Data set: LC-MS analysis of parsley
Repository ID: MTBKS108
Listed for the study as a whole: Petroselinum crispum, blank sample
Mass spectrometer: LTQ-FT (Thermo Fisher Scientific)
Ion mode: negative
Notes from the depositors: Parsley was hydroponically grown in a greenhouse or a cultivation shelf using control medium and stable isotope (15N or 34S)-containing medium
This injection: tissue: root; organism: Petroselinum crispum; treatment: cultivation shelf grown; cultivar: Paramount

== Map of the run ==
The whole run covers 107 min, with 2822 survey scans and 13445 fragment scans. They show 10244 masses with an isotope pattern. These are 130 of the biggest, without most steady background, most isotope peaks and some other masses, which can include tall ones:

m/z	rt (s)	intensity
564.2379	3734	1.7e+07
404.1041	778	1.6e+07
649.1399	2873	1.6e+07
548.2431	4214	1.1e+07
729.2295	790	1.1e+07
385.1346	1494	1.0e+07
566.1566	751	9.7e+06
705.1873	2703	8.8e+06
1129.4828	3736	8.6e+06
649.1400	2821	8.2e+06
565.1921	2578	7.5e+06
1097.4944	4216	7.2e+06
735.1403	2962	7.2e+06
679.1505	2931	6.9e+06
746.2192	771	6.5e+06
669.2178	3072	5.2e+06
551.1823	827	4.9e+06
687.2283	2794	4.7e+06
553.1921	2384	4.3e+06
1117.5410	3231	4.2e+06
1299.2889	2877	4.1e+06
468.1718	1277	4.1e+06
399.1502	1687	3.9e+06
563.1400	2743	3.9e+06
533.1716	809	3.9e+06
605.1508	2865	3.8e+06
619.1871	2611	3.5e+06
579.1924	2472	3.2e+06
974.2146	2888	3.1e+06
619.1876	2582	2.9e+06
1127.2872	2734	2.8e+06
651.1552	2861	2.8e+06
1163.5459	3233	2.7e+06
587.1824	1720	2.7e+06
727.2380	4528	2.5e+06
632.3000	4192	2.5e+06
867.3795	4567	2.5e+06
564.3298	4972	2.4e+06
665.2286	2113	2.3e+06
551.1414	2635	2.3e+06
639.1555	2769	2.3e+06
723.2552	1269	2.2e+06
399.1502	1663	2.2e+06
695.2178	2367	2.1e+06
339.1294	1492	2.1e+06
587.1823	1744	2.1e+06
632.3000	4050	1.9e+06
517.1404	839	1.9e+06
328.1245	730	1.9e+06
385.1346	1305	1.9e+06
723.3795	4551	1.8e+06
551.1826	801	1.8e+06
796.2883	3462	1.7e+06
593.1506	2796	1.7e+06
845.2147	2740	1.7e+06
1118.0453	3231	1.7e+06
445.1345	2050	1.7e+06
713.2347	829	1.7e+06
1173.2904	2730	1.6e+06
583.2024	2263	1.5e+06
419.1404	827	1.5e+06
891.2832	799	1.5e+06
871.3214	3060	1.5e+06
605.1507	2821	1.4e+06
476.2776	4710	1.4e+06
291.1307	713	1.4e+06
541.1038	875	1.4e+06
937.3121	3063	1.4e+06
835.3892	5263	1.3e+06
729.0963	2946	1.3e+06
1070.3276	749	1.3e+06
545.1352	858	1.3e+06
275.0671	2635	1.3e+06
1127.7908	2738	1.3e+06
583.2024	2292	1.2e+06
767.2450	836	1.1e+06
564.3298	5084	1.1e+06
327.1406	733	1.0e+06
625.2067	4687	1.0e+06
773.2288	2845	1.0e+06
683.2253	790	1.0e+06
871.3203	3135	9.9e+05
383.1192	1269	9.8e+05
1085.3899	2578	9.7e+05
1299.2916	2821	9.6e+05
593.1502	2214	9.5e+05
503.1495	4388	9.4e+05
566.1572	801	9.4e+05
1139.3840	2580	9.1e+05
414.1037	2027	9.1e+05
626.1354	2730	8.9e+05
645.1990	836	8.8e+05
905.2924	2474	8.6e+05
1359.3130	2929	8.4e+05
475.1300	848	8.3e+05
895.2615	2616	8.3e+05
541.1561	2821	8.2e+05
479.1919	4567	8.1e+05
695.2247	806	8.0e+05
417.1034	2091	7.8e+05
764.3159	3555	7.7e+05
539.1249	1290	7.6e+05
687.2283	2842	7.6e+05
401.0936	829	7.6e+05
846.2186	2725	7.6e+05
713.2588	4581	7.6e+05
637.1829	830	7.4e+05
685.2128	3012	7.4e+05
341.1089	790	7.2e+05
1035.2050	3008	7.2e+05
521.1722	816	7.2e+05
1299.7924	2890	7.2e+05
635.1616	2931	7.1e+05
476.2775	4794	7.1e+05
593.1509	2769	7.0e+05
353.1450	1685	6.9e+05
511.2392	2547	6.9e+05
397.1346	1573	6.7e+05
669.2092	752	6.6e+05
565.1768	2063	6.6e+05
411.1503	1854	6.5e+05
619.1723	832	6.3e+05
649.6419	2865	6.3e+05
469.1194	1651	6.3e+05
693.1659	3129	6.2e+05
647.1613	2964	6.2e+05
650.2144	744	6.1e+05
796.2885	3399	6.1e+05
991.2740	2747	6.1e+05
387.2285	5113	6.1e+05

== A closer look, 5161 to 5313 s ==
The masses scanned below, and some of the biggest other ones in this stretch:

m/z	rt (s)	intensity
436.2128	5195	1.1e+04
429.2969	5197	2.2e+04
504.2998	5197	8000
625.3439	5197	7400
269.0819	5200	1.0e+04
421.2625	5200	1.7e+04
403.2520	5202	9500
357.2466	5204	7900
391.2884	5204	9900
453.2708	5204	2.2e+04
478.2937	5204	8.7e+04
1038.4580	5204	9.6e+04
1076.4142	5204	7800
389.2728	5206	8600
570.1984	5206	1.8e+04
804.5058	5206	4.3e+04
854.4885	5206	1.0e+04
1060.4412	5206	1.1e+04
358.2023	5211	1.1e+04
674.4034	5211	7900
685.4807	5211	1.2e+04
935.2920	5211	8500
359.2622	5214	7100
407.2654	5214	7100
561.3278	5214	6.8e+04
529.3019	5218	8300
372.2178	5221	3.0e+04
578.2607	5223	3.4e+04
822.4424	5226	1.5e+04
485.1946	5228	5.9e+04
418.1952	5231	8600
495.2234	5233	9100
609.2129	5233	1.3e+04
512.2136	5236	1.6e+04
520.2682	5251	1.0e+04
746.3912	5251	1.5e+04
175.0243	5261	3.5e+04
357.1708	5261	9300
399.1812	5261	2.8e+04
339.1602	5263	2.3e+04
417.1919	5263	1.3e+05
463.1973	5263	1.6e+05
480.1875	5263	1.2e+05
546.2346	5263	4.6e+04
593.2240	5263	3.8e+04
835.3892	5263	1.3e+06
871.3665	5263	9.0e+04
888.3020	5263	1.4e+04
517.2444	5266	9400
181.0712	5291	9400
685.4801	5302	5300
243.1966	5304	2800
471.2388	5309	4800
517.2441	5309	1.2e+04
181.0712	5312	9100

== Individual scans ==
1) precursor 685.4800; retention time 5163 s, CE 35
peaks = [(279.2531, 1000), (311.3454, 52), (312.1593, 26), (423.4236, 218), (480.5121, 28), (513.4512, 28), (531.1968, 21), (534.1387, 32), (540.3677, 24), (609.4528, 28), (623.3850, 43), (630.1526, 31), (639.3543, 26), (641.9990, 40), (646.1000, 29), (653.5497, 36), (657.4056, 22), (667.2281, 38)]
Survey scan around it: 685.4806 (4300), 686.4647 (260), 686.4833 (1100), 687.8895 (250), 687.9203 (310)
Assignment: Tentative composition C38H70O8P-. A better scan would help confirm this. Some main peaks are unassigned, so the spectrum may be mixed.

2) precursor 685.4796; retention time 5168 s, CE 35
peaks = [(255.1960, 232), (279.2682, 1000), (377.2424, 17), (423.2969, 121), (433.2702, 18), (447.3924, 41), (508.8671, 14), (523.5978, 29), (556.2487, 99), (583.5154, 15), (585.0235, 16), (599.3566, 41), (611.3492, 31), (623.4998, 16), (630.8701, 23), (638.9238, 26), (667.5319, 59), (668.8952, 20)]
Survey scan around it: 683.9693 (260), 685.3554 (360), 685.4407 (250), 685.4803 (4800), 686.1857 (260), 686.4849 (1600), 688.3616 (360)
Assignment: Tentative composition C38H70O8P-. A better scan would help confirm this. Estimated probability 0.78.
Peak formulas, by exact mass:
- 255.1960 C15H27O3-
- 279.2682 C19H35O-

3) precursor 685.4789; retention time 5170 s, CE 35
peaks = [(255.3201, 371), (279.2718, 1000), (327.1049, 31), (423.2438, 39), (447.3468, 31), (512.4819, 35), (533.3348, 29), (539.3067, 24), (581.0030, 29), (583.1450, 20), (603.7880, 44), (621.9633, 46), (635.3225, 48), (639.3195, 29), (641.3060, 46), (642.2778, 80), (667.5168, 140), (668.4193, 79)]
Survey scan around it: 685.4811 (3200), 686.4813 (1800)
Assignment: Tentative composition C38H70O8P-. A better scan would help confirm this.

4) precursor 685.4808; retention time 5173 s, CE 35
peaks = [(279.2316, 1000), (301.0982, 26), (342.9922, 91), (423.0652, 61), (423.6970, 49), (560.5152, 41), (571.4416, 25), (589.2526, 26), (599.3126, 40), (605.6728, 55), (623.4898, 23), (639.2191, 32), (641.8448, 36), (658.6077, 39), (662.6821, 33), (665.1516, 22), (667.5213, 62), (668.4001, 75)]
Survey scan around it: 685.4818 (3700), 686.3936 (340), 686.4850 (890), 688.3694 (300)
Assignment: Tentative composition C38H70O8P-.

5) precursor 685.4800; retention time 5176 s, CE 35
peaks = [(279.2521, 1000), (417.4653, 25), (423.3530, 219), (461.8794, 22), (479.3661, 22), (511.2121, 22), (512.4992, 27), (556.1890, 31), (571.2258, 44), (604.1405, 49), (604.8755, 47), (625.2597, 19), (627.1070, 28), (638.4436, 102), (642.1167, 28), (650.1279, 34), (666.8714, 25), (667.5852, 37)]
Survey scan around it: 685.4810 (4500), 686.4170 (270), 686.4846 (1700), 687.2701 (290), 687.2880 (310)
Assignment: Tentative composition C38H70O8P-. A better scan would help confirm this. Some main peaks are unassigned, so the spectrum may be mixed.

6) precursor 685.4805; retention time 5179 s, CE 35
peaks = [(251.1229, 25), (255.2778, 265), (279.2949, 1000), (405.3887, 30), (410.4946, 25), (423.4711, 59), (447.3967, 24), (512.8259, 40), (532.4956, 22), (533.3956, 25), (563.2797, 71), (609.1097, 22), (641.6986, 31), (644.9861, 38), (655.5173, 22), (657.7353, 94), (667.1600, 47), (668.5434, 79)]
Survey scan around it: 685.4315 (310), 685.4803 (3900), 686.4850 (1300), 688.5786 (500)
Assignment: Tentative composition C38H70O8P-. A better scan would help confirm this. Some main peaks are unassigned, so the spectrum may be mixed.

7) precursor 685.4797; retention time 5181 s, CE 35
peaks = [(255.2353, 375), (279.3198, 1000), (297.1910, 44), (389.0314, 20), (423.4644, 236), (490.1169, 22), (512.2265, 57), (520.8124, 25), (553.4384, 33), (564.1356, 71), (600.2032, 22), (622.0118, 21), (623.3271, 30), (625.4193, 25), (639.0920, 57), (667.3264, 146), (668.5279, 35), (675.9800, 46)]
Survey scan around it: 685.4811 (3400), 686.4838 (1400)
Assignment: Tentative composition C38H70O8P-. A better scan would help confirm this. Some main peaks are unassigned, so the spectrum may be mixed.

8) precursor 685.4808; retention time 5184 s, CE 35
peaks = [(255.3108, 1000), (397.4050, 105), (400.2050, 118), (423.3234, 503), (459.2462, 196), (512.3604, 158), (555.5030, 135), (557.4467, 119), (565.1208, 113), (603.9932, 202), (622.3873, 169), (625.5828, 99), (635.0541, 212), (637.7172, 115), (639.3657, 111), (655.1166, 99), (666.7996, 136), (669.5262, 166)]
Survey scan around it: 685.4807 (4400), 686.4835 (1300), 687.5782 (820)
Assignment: Tentative composition C38H70O8P-. A better scan would help confirm this. Some main peaks are unassigned, so the spectrum may be mixed.

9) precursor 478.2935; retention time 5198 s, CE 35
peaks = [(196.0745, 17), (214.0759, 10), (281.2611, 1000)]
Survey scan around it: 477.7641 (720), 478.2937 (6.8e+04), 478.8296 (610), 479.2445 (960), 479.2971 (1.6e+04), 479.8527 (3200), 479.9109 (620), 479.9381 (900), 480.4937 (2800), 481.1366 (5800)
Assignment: Tentative composition C23H45NO7P-. A better scan would help confirm this.

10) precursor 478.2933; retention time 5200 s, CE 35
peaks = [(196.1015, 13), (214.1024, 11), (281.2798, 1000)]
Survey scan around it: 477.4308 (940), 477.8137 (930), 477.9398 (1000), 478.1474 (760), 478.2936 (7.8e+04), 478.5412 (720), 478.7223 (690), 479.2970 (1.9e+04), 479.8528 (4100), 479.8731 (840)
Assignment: Tentative composition C23H45NO7P-. A better scan would help confirm this.

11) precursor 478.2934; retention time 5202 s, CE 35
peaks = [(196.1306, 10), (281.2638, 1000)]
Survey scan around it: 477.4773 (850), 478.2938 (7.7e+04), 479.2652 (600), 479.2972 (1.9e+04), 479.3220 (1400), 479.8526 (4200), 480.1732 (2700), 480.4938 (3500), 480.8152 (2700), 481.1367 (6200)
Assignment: Tentative composition C23H45NO7P-. A better scan would help confirm this.

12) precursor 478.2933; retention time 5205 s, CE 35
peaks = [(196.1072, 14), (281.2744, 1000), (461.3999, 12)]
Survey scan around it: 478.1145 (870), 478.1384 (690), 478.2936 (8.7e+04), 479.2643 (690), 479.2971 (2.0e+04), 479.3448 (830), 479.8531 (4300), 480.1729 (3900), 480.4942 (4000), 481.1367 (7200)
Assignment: Tentative composition C23H45NO7P-. A better scan would help confirm this.

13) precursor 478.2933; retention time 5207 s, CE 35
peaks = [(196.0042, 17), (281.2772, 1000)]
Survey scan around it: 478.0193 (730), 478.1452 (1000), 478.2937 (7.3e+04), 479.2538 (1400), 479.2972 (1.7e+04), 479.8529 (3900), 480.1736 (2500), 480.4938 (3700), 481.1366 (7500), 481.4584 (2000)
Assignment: Tentative composition C23H45NO7P-. A better scan would help confirm this.

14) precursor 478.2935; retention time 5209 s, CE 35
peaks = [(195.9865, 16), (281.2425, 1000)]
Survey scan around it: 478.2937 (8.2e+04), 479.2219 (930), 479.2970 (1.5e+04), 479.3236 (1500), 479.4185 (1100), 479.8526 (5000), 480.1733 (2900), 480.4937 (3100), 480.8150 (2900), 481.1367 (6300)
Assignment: Tentative composition C23H45NO7P-. A better scan would help confirm this.

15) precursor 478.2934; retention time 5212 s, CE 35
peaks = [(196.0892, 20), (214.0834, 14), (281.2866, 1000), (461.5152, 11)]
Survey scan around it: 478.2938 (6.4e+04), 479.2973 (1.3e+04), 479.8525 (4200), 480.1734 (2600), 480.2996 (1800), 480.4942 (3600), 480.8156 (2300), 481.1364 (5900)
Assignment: Tentative composition C23H45NO7P-. A better scan would help confirm this.

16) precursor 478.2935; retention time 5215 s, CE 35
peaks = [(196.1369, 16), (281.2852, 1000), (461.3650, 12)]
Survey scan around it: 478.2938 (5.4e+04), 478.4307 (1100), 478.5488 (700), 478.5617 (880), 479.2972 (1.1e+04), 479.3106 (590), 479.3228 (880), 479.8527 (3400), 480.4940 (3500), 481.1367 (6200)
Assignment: Tentatively the lipid LPE 18:1 (C23H46NO7P, [M-H]-). Estimated probability 0.61.
Peak formulas, by exact mass:
- 281.2852 C19H37O-

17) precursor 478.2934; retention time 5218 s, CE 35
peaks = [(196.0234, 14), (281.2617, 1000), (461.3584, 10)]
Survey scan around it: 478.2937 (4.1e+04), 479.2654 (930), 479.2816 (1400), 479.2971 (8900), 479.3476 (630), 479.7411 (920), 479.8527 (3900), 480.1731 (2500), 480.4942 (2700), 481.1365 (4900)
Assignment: Tentative composition C23H45NO7P-. A better scan would help confirm this.

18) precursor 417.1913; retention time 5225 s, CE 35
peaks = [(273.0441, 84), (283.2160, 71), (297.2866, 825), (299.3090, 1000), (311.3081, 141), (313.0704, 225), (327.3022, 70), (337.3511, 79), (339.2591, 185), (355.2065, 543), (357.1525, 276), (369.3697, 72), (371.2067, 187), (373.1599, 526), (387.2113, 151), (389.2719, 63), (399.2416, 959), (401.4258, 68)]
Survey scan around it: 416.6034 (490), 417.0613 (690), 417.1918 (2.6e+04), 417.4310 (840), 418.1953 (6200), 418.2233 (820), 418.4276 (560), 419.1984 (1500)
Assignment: Tentative composition C23H29O7-. Some main peaks are unassigned, so the spectrum may be mixed.

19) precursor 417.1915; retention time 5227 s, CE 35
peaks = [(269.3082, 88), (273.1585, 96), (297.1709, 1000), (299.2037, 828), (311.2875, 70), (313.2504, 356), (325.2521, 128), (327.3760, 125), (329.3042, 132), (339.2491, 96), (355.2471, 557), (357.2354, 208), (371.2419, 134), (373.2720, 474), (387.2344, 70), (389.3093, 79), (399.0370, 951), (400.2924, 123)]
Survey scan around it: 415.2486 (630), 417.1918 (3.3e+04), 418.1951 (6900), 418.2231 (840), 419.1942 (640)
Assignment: Tentative composition C23H29O7-. Some main peaks are unassigned, so the spectrum may be mixed.

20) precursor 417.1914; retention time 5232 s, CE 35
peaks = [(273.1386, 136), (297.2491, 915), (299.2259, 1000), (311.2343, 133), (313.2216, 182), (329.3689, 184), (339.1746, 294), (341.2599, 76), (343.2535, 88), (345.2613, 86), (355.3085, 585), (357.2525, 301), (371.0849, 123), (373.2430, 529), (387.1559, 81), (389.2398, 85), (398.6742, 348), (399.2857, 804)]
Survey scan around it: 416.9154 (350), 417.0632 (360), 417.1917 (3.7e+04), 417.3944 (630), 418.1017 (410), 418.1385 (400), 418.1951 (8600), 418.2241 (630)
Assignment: Tentative composition C23H29O7-. A better scan would help confirm this. Some main peaks are unassigned, so the spectrum may be mixed.

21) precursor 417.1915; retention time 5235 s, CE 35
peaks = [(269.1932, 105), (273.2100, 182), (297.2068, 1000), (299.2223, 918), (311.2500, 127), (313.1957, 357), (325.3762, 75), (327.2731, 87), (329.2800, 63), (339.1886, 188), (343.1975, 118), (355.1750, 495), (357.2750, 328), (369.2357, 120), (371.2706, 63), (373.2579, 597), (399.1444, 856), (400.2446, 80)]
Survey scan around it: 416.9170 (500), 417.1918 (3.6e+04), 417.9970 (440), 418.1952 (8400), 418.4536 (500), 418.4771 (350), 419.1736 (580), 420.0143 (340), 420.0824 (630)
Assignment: Tentative composition C23H29O7-. A better scan would help confirm this. Some main peaks are unassigned, so the spectrum may be mixed.

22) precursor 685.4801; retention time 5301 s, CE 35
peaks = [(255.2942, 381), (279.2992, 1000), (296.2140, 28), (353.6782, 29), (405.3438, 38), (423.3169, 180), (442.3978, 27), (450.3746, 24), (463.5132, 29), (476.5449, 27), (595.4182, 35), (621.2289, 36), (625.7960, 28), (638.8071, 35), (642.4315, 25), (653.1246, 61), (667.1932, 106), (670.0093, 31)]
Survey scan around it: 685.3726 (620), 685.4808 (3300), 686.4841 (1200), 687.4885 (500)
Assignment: Composition C38H70O8P-; not identified further. A better scan would help confirm this. Some main peaks are unassigned, so the spectrum may be mixed.

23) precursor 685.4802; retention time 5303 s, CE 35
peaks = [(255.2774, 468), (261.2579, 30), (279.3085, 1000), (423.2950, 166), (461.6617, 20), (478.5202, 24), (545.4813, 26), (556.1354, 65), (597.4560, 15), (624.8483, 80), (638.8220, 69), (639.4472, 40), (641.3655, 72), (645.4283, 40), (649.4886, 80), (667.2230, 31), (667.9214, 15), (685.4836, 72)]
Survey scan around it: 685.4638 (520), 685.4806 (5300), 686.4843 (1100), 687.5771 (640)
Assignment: Composition C38H70O8P-; not identified further. A better scan would help confirm this.

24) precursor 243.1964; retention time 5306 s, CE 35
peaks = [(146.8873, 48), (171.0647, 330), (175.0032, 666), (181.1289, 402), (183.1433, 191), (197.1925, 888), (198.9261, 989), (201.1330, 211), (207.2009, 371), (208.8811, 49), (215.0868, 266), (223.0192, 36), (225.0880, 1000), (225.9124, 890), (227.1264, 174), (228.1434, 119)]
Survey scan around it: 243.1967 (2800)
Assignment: Tentative composition C14H27O3-. Some main peaks are unassigned, so the spectrum may be mixed.

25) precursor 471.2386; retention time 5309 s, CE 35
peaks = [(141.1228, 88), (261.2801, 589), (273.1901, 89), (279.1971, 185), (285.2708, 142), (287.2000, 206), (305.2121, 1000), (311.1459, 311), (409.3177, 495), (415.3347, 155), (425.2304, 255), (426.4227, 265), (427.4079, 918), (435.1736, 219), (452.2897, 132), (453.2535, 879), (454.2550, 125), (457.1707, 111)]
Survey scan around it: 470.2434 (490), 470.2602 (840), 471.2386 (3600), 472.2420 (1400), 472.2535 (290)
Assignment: Tentative composition C27H35O7-. Some main peaks are unassigned, so the spectrum may be mixed.

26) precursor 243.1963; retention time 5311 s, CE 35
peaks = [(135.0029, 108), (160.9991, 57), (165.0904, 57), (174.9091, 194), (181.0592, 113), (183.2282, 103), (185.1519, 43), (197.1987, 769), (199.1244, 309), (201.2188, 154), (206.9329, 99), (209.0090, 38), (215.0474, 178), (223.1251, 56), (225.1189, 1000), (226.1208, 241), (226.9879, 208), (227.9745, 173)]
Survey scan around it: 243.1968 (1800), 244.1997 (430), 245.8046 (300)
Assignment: Tentative composition C14H27O3-. Some main peaks are unassigned, so the spectrum may be mixed.

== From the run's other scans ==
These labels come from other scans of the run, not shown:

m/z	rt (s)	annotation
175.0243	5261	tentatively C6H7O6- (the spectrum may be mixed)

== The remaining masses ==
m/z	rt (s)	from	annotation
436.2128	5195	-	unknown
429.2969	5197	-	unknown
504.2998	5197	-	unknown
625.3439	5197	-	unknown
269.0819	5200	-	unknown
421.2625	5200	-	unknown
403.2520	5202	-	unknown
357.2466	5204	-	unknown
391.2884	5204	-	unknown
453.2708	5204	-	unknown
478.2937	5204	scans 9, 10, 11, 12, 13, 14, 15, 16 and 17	tentatively LPE 18:1, C23H46NO7P [M-H]-
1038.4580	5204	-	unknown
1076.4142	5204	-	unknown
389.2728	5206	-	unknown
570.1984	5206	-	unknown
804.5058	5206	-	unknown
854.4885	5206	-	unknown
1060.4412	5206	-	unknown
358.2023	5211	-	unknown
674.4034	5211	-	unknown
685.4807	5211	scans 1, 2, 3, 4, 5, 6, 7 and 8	tentatively C38H70O8P- (the spectrum may be mixed)
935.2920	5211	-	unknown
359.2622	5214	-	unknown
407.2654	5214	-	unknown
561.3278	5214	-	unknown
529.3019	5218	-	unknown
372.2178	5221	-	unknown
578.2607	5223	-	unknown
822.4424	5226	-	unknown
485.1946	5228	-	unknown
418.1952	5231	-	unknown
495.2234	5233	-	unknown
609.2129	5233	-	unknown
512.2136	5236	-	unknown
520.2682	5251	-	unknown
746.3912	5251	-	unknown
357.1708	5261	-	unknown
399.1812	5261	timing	probably [M-H-H2O]- of the molecule that gives 417.1919 (tentatively C23H30O7)
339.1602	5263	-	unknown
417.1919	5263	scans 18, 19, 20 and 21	tentatively C23H29O7- (the spectrum may be mixed), which with 463.1973, 480.1875 and 399.1812 fits [M-H]- of C23H30O7
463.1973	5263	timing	probably [M+HCOO]- of the molecule that gives 417.1919 (tentatively C23H30O7)
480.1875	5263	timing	probably [M+NO3]- of the molecule that gives 417.1919 (tentatively C23H30O7)
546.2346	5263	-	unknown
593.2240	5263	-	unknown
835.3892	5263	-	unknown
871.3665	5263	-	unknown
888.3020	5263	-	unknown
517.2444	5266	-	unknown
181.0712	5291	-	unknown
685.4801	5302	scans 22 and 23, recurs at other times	probably C38H70O8P- (the spectrum may be mixed) (perhaps background, or a peak's tail)
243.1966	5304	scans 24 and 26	tentatively C14H27O3- (the spectrum may be mixed)
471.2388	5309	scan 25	tentatively C27H35O7- (the spectrum may be mixed)
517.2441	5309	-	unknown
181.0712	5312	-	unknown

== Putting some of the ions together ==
- At 5263 s, 4 masses probably come from one molecule, C23H30O7: 417.1919 [M-H]-, 463.1973 [M+HCOO]-, 480.1875 [M+NO3]- and 399.1812 [M-H-H2O]-.